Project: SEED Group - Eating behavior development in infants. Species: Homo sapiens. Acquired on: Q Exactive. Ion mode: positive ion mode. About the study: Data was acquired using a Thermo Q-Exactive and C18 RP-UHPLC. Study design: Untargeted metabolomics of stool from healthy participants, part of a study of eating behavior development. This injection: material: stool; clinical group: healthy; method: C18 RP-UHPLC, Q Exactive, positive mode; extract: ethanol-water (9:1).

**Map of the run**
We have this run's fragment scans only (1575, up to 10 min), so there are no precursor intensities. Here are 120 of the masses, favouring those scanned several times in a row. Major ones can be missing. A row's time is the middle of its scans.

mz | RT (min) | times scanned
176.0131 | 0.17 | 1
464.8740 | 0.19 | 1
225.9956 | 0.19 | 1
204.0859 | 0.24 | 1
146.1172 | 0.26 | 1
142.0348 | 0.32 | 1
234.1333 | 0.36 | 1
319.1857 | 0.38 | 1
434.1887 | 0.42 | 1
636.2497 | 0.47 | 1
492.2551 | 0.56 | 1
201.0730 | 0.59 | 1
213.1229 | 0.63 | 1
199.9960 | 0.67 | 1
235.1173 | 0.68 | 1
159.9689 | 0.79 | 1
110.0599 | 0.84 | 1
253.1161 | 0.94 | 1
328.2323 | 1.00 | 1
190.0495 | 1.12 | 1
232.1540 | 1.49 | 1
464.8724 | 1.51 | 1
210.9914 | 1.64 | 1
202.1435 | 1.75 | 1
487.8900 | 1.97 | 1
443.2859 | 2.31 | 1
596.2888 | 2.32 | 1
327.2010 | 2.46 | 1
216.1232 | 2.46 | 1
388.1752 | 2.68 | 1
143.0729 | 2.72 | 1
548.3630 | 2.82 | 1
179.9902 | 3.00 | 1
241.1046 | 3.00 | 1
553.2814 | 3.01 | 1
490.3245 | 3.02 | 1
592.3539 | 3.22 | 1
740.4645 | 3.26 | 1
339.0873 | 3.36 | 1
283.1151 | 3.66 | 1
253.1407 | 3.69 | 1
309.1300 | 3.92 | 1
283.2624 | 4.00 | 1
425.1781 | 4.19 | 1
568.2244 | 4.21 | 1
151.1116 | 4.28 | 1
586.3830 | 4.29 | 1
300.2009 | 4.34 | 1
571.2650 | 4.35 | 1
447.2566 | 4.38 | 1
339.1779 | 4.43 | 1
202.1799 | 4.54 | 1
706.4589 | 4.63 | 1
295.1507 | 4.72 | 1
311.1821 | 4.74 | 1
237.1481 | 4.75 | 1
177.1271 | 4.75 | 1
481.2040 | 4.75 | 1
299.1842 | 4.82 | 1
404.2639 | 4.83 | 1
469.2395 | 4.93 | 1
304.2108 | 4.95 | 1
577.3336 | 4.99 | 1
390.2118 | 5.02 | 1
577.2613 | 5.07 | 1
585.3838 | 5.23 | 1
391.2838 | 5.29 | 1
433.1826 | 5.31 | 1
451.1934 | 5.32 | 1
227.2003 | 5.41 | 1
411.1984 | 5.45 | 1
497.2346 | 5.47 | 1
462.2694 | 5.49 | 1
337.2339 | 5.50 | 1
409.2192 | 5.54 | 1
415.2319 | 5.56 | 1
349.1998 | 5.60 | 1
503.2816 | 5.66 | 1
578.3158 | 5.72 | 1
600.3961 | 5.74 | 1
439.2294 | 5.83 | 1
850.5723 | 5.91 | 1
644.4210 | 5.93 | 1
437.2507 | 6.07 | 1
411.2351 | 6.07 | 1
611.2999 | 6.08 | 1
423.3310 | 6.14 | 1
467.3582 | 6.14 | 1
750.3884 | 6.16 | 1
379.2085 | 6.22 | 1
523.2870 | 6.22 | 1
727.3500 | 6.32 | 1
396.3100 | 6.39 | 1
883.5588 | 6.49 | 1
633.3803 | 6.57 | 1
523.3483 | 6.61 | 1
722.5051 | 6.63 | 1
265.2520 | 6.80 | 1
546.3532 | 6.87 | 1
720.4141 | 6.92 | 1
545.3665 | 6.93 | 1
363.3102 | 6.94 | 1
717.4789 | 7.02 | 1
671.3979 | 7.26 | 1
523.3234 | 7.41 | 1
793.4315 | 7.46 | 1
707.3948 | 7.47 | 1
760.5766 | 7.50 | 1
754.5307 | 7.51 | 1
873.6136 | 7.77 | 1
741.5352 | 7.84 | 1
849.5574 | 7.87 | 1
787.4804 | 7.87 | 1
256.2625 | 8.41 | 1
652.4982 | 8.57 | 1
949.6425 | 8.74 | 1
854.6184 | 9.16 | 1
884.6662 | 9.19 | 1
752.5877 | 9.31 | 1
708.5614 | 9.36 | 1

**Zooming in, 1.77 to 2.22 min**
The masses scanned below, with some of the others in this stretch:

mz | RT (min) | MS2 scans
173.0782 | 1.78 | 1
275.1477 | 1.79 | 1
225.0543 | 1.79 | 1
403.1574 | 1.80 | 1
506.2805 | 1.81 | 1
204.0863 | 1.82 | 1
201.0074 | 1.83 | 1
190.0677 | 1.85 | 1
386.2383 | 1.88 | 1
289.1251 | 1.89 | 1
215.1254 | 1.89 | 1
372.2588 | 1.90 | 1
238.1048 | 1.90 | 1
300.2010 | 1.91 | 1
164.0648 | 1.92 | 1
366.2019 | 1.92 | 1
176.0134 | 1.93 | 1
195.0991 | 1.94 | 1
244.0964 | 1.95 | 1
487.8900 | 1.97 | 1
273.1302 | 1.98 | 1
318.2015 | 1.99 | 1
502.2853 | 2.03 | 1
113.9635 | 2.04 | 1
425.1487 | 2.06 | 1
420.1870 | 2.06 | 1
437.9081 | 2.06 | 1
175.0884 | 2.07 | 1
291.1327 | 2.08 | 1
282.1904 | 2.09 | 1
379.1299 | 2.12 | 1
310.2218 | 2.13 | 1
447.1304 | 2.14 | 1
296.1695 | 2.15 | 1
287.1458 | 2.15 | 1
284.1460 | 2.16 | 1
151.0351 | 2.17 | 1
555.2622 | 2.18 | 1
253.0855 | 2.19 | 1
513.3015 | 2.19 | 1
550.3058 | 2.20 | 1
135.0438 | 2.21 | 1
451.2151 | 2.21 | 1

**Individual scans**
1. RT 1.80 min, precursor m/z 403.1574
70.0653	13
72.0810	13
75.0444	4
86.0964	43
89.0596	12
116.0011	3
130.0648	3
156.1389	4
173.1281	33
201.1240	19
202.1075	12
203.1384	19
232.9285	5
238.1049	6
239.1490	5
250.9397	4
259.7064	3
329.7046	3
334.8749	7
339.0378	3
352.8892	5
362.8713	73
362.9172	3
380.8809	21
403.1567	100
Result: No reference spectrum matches. No formula scored well. Low-mass fragments fit 173.1281 C8H17N2O2+, 89.0596 C4H9O2+, 86.0964 C5H12N+, 75.0444 C3H7O2+, 72.0810 C4H10N+, 70.0653 C4H8N+.

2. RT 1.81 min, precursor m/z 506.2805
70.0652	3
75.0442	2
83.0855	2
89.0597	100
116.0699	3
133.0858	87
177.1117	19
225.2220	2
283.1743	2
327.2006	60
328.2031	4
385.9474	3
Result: Likely formula C20H40O13 ([M+NH4]+, ion C20H44NO13+). Confidence 0.96.
Possible structures for C20H40O13 [M+NH4]+ (probability): 20% OCCOCCOCCOCCOCCOCCOCCOC1OC(CO)C(O)C(O)C1O (in silico); 80% other
Annotated peaks: 327.2006 = C14H31O8+; 177.1117 = C8H17O4+; 89.0597 = C4H9O2+

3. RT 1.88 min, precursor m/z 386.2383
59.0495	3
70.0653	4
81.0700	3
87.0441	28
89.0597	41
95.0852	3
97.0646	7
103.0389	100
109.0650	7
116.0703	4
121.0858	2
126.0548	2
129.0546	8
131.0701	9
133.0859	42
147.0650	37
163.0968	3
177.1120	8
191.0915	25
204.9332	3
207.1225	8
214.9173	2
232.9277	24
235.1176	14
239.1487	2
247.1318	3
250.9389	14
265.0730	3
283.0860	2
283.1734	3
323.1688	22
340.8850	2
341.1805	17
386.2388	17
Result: Likely formula C16H32O9 ([M+NH4]+, ion C16H36NO9+). Confidence 0.92.
Possible structures for C16H32O9 [M+NH4]+ (probability): 13% CCOC(=O)COCCOCCOCCOCCOCCOCCO; 87% other
Annotated peaks: 386.2388 = precursor; 341.1805 = C14H29O9+; 323.1688 = C14H27O8+; 207.1225 = C9H19O5+; 191.0915 = C8H15O5+; 177.1120 = C8H17O4+; 147.0650 = C6H11O4+; 131.0701 = C6H11O3+; 129.0546 = C6H9O3+; 109.0650 = C7H9O+; 103.0389 = C4H7O3+; 97.0646 = C6H9O+; 89.0597 = C4H9O2+; 87.0441 = C4H7O2+

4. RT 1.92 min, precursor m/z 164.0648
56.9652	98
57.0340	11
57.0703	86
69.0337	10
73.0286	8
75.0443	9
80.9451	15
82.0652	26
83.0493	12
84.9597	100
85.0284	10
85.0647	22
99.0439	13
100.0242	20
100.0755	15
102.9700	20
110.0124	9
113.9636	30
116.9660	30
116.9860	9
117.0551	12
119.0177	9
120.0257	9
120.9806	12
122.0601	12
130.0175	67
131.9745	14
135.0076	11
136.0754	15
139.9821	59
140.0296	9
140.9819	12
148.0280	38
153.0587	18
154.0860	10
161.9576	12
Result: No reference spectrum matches. No formula scored well.

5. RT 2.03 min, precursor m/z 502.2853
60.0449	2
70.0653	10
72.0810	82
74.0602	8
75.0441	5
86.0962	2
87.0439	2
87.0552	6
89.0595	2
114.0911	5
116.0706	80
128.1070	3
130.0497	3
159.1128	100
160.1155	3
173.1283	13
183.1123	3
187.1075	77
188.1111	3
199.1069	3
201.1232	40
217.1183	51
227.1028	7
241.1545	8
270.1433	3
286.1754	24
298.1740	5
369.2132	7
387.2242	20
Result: [M+H]+ of C22H39N5O8; a weak lead is CC(C)C(NC(=O)C(N)CO)C(=O)NC(C(=O)NC(C(=O)N1CCCC1C(=O)O)C(C)O)C(C)C or something close to it. Confidence 0.51.
Possible structures for C22H39N5O8 [M+H]+ (probability): 16% CC(C)C(NC(=O)C(N)CO)C(=O)NC(C(=O)NC(C(=O)N1CCCC1C(=O)O)C(C)O)C(C)C; 84% other
Annotated peaks: 387.2242 = C17H31N4O6+; 369.2132 = C17H29N4O5+; 286.1754 = C13H24N3O4+; 241.1545 = C12H21N2O3+; 227.1028 = C10H15N2O4+; 217.1183 = C9H17N2O4+; 201.1232 = C9H17N2O3+; 187.1075 = C8H15N2O3+; 173.1283 = C8H17N2O2+; 159.1128 = C7H15N2O2+; 116.0706 = C5H10NO2+; 114.0911 = C6H12NO+; 87.0552 = C3H7N2O+; 75.0441 = C3H7O2+; 74.0602 = C3H8NO+; 72.0810 = C4H10N+; 70.0653 = C4H8N+

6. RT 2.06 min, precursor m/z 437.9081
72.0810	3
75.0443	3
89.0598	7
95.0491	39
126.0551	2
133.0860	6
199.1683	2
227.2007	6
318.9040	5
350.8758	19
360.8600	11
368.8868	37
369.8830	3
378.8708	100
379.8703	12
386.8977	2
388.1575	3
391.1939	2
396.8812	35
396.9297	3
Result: Likely inorganic or metal-containing ion. Confidence 0.80.

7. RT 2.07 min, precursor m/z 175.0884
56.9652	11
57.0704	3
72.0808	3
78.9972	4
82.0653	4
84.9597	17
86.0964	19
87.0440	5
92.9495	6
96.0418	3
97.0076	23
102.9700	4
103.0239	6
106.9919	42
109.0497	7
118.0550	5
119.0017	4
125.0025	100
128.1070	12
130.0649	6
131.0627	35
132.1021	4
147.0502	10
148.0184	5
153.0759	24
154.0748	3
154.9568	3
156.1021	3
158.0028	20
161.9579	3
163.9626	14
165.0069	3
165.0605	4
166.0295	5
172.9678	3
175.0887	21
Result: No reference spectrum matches. No formula scored well. Low-mass fragments fit 128.1070 C7H14NO+, 86.0964 C5H12N+.

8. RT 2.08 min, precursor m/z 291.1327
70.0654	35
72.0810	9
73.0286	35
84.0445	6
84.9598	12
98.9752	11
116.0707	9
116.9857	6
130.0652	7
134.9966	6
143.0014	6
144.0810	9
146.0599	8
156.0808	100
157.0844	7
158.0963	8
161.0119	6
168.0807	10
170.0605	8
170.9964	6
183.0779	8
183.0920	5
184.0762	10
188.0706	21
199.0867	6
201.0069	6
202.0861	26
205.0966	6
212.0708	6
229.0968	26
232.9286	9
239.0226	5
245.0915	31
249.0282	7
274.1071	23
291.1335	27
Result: Reads as calcium adduct ion (CaC9H23N4O4+). Confidence 0.52.

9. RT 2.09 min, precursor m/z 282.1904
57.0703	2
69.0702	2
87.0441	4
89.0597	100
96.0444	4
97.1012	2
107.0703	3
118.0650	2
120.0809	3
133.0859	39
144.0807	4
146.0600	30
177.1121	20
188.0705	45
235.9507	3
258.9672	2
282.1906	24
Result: Likely 18-Crown-6, C1COCCOCCOCCOCCOCCO1 (C12H24O6, [M+NH4]+). Confidence 0.75.
Possible structures for C12H24O6 [M+NH4]+ (probability): 75% 18-Crown-6, C1COCCOCCOCCOCCOCCO1; 25% other
Annotated peaks: 282.1906 = precursor; 177.1121 = C8H17O4+; 89.0597 = C4H9O2+

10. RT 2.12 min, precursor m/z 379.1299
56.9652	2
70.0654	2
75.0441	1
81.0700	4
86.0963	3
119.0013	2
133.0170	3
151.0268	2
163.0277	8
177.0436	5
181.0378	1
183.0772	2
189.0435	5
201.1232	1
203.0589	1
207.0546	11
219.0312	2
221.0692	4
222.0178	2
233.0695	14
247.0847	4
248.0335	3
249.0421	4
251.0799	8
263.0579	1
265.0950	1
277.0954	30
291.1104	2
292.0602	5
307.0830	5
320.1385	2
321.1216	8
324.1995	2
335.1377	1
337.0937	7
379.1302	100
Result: Likely metal adduct ion. Confidence 0.52.

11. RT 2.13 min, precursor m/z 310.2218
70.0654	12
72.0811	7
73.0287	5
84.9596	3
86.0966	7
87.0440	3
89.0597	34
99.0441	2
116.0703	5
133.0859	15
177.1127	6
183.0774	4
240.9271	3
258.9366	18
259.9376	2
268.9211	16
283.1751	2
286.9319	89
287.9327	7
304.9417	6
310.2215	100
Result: Ion formula probably C14H32NO6+. A better scan would help confirm this.

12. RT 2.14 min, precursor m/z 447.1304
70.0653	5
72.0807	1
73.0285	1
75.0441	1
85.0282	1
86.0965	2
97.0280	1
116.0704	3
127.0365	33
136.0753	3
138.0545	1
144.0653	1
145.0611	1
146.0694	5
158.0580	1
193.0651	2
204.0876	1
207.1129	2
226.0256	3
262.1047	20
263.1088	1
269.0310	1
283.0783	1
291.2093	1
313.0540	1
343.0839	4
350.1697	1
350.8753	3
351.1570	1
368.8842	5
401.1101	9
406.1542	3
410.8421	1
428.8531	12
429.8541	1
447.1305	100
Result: Likely formula C18H24N4O6S ([M+Na]+, ion C18H24N4NaO6S+). This ion alone may not settle the call. Confidence 0.72.
Annotated peaks: 447.1305 = precursor; 343.0839 = C14H16N4NaO3S+; 262.1047 = C12H17NNaO4+; 207.1129 = C11H15N2O2+; 146.0694 = C6H9N3Na+; 136.0753 = C8H10NO+; 127.0365 = C4H8NaO3+; 116.0704 = C5H10NO2+; 86.0965 = C5H12N+; 70.0653 = C4H8N+

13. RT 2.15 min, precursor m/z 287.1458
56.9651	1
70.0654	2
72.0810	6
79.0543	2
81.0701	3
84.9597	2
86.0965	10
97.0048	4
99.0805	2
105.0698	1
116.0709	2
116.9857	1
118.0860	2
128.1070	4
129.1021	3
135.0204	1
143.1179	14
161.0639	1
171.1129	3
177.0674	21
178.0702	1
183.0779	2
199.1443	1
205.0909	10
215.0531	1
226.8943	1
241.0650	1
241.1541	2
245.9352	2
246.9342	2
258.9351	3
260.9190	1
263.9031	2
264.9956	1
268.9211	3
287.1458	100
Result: Elutes with scan 9, and together they fit one molecule, C12H24O6, as [M+NH4]+ there and [M+Na]+ here. Going by this scan only: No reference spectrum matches. No formula scored well. Low-mass fragments fit 129.1021 C6H13N2O+, 118.0860 C5H12NO2+, 105.0698 C8H9+, 99.0805 C6H11O+, 86.0965 C5H12N+, 81.0701 C6H9+, 79.0543 C6H7+, 72.0810 C4H10N+, 70.0654 C4H8N+.

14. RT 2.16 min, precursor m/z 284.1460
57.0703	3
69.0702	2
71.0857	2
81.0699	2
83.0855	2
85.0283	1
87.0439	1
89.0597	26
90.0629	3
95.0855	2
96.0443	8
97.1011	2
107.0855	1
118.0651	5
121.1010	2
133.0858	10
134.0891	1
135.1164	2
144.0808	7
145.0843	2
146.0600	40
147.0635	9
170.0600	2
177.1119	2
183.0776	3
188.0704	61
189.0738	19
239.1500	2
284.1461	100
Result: Ion formula probably C12H23NNaO5+. This ion alone may not settle the call. Confidence 0.60.
Annotated peaks: 284.1461 = precursor; 146.0600 = C9H8NO+; 144.0808 = C10H10N+; 118.0651 = C8H8N+; 96.0443 = C5H6NO+; 89.0597 = C4H9O2+; 57.0703 = C4H9+

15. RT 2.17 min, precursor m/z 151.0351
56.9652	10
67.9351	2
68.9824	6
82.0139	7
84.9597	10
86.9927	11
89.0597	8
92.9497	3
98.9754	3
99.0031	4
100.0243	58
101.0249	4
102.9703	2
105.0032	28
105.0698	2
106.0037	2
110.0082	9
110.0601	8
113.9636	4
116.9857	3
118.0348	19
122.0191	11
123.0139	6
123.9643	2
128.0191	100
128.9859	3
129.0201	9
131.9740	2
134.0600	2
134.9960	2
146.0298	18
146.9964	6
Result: Reads as magnesium adduct ion (MgC5H7N2O2+). Confidence 0.79.

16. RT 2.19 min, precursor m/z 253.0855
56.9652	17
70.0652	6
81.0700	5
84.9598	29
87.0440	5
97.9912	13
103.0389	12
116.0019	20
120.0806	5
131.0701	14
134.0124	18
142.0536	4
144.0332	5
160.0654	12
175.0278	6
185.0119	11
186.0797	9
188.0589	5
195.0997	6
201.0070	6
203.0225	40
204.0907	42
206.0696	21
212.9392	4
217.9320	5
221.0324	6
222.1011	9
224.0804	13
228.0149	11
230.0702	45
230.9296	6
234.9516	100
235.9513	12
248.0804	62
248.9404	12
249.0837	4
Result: Reads as calcium adduct ion (CaC10H17N2O3+). Confidence 0.60.

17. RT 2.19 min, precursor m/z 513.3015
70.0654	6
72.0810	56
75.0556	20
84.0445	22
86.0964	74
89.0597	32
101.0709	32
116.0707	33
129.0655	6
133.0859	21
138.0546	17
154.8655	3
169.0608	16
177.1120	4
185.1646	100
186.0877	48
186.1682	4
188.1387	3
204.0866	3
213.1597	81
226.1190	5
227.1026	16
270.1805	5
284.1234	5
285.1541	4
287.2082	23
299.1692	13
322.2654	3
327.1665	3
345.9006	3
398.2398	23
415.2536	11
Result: Likely formula C23H40N6O7 ([M+H]+, ion C23H41N6O7+). Confidence 0.83.
Annotated peaks: 415.2536 = C19H35N4O6+; 398.2398 = C18H32N5O5+; 287.2082 = C13H27N4O3+; 284.1234 = C12H18N3O5+; 270.1805 = C13H24N3O3+; 227.1026 = C10H15N2O4+; 226.1190 = C10H16N3O3+; 213.1597 = C11H21N2O2+; 186.0877 = C7H12N3O3+; 185.1646 = C10H21N2O+; 177.1120 = C8H17O4+; 169.0608 = C7H9N2O3+; 138.0546 = C7H8NO2+; 129.0655 = C5H9N2O2+; 116.0707 = C5H10NO2+; 101.0709 = C4H9N2O+; 89.0597 = C4H9O2+; 86.0964 = C5H12N+; 84.0445 = C4H6NO+; 75.0556 = C2H7N2O+; 72.0810 = C4H10N+; 70.0654 = C4H8N+

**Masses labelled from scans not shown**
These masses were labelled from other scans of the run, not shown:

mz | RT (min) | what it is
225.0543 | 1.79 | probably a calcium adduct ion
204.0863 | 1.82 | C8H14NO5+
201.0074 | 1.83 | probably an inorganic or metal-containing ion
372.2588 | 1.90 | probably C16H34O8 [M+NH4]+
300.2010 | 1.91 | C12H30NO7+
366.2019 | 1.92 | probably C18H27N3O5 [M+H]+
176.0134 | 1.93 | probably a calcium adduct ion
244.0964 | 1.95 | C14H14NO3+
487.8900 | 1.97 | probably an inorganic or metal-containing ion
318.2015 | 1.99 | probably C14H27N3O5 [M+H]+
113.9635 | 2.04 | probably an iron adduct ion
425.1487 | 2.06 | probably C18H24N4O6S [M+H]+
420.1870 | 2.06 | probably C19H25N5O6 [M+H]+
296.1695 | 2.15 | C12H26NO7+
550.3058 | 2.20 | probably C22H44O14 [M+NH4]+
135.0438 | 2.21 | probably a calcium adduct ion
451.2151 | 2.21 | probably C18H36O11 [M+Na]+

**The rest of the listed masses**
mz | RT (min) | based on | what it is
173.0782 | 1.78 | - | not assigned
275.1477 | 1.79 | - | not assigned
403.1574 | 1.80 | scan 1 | not assigned
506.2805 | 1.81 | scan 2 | probably C20H40O13 [M+NH4]+
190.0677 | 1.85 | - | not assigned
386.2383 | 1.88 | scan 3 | probably C16H32O9 [M+NH4]+
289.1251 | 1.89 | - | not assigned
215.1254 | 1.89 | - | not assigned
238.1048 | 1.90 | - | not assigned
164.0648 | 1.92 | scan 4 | not assigned
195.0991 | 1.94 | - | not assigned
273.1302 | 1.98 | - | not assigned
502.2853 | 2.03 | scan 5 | tentatively CC(C)C(NC(=O)C(N)CO)C(=O)NC(C(=O)NC(C(=O)N1CCCC1C(=O)O)C(C)O)C(C)C or an isomer, C22H39N5O8 [M+H]+
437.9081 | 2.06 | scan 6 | probably an inorganic or metal-containing ion
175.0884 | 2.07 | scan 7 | not assigned
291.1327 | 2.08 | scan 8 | probably a calcium adduct ion
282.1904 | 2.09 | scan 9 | likely 18-Crown-6, C12H24O6 [M+NH4]+, usually a lab contaminant
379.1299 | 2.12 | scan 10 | probably a metal adduct ion
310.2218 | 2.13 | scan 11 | tentatively C14H32NO6+
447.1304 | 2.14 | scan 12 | probably C18H24N4O6S [M+Na]+
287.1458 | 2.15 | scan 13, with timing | probably [M+Na]+ of the molecule that gives 282.1904 (likely 18-Crown-6), usually a lab contaminant
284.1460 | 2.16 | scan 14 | tentatively C12H23NNaO5+
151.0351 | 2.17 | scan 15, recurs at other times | probably a magnesium adduct ion (perhaps background, or a peak's tail)
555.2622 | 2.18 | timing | probably [M+Na]+ of the molecule that gives 550.3058 (C22H44O14)
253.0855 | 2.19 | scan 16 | probably a calcium adduct ion
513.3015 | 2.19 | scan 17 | probably C23H40N6O7 [M+H]+

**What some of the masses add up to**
- At 2.09 min, 2 masses probably come from one molecule, likely 18-Crown-6 (C12H24O6), usually a lab contaminant: 282.1904 [M+NH4]+ and 287.1458 [M+Na]+.
- At 2.20 min, 2 masses probably come from one molecule, C22H44O14: 550.3058 [M+NH4]+ and 555.2622 [M+Na]+.